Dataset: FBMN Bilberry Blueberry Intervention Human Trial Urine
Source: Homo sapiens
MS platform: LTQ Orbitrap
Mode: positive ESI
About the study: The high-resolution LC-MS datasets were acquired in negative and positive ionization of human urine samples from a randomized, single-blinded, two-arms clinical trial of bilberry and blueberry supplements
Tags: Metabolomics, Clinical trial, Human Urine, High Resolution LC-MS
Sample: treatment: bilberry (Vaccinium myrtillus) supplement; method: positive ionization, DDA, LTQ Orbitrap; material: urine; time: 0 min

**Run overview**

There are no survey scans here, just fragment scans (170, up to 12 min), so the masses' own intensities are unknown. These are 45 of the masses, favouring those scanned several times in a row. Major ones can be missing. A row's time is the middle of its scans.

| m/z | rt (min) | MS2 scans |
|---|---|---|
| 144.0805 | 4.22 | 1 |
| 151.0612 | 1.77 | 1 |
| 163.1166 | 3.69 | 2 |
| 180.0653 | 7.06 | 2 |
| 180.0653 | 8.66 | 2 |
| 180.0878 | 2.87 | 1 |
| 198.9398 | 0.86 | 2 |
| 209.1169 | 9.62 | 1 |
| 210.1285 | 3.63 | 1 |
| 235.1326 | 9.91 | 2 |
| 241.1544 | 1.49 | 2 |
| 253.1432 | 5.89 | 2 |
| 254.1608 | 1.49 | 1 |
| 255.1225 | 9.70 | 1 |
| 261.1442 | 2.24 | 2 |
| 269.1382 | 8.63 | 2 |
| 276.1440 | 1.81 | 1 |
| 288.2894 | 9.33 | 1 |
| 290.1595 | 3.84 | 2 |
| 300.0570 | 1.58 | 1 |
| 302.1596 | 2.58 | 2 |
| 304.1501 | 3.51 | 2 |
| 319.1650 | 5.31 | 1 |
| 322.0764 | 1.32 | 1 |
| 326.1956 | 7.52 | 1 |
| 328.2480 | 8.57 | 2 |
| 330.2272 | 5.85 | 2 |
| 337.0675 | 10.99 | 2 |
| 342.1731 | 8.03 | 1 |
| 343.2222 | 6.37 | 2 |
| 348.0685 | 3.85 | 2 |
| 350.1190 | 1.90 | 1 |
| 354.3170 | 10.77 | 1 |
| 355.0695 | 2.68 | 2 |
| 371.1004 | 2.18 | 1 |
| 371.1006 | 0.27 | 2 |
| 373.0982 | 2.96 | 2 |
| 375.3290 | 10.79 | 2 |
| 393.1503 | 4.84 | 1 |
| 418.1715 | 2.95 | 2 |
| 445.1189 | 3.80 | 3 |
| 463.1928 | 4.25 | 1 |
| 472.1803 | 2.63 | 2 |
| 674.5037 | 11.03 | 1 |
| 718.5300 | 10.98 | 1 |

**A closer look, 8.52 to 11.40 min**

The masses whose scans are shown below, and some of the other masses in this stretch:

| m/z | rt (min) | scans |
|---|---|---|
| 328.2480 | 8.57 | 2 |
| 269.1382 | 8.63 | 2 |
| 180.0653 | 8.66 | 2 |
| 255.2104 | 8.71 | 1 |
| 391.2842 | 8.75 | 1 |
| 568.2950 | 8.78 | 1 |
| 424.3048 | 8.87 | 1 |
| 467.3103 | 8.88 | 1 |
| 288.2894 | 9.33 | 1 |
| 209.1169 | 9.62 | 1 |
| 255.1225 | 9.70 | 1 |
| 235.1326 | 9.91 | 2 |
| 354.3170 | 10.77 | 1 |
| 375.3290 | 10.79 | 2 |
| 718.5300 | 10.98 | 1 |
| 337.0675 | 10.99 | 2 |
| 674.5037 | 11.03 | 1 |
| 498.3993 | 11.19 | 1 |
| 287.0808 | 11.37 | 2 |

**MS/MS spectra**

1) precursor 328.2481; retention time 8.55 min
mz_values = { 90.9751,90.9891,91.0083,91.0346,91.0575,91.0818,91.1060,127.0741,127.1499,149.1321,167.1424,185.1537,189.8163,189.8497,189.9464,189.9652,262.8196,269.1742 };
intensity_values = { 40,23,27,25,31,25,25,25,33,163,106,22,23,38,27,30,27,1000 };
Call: Ion formula C18H34NO4+; adduct and structure open. This scan alone may not settle the call. Estimated probability 0.94.
Assigned peaks: 149.1321 C11H17+; 167.1424 C11H19O+; 269.1742 C15H25O4+

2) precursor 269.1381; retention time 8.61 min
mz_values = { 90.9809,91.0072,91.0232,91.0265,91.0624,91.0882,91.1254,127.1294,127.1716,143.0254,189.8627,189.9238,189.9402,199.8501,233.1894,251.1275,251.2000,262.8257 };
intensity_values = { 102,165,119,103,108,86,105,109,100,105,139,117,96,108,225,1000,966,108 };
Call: Ion formula probably C14H21O5+. Much of the strong signal is not assigned to this ion.

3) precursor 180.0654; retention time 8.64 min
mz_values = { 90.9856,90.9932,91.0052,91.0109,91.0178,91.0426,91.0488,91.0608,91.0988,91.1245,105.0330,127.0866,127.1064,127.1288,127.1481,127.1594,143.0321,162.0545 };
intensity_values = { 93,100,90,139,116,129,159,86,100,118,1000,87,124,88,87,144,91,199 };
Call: [M+H]+ of C9H9NO3; a weak lead is Hippuric acid, O=C(O)CNC(=O)c1ccccc1 or something close to it. Estimated probability 0.61.
Assigned peaks: 105.0330 C7H5O+; 162.0545 C9H8NO2+

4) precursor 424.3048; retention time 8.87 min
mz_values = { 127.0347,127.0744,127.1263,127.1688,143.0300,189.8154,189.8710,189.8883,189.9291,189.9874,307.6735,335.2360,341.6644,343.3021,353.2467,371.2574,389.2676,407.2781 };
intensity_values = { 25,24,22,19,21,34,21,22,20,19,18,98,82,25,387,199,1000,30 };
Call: Ion formula C24H42NO5+; adduct and structure open. Estimated probability 1.00.
Assigned peaks: 335.2360 C24H31O+; 353.2467 C24H33O2+; 371.2574 C24H35O3+; 389.2676 C24H37O4+

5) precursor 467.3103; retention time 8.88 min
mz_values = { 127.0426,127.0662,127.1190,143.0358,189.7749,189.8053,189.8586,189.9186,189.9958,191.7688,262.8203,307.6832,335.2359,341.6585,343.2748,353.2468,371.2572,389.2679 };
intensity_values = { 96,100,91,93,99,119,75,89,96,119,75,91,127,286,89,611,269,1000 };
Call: Candidate ion formulas, none certain: C25H43N2O6+ 0.12.

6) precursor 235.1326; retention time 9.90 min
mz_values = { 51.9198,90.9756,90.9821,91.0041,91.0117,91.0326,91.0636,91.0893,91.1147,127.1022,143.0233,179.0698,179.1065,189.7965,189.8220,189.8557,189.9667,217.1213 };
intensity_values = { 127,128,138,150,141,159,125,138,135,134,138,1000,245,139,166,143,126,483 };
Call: Likely formula C14H18O3 ([M+H]+, ion C14H19O3+). Much of the strong signal is not assigned to this ion.

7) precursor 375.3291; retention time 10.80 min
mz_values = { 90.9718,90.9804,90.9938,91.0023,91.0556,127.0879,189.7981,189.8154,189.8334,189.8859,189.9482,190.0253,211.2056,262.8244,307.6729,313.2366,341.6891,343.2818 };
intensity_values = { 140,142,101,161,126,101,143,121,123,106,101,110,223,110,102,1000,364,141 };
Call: No confident match or formula.

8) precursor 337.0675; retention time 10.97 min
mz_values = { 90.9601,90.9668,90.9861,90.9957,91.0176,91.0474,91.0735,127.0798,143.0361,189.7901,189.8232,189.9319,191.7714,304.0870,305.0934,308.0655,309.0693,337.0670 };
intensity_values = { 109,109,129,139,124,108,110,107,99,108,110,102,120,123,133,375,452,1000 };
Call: Ion formula probably C23H13OS+. This scan alone may not settle the call.

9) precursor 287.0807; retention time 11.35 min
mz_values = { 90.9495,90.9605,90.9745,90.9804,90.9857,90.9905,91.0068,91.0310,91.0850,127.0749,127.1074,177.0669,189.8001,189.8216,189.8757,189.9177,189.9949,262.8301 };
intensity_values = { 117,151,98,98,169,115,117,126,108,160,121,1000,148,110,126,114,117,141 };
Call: Ion formula probably C9H21O6P2+. Estimated probability 0.54.
Ranked candidates for C9H20O6P2 [M+H]+: CCC1(COP(C)(=O)OC)COP(C)(=O)OC1 (38%); other (62%)
Assigned peaks: 127.0749 C7H11O2+; 177.0669 C7H14O3P+

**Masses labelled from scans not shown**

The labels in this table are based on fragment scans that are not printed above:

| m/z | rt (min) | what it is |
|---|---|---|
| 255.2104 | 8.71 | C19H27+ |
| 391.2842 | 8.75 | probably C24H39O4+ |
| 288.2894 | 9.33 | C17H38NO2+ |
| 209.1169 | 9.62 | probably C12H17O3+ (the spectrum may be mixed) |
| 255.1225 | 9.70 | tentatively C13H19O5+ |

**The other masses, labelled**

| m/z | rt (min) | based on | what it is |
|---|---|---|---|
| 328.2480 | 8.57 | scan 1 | probably C18H34NO4+ |
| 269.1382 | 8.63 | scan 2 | tentatively C14H21O5+ (the spectrum may be mixed) |
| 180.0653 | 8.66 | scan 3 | tentatively Hippuric acid or an isomer, C9H9NO3 [M+H]+ |
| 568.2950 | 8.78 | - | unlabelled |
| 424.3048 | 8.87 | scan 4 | C24H42NO5+ |
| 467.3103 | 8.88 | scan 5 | unlabelled |
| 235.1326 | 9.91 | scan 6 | probably C14H18O3 [M+H]+ (the spectrum may be mixed) |
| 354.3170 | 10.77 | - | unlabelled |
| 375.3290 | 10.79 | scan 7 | unlabelled |
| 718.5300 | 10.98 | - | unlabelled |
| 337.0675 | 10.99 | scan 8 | tentatively C23H13OS+ |
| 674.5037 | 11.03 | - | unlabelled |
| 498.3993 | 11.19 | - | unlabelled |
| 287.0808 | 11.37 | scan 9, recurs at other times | tentatively C9H21O6P2+ (perhaps background, or a peak's tail) |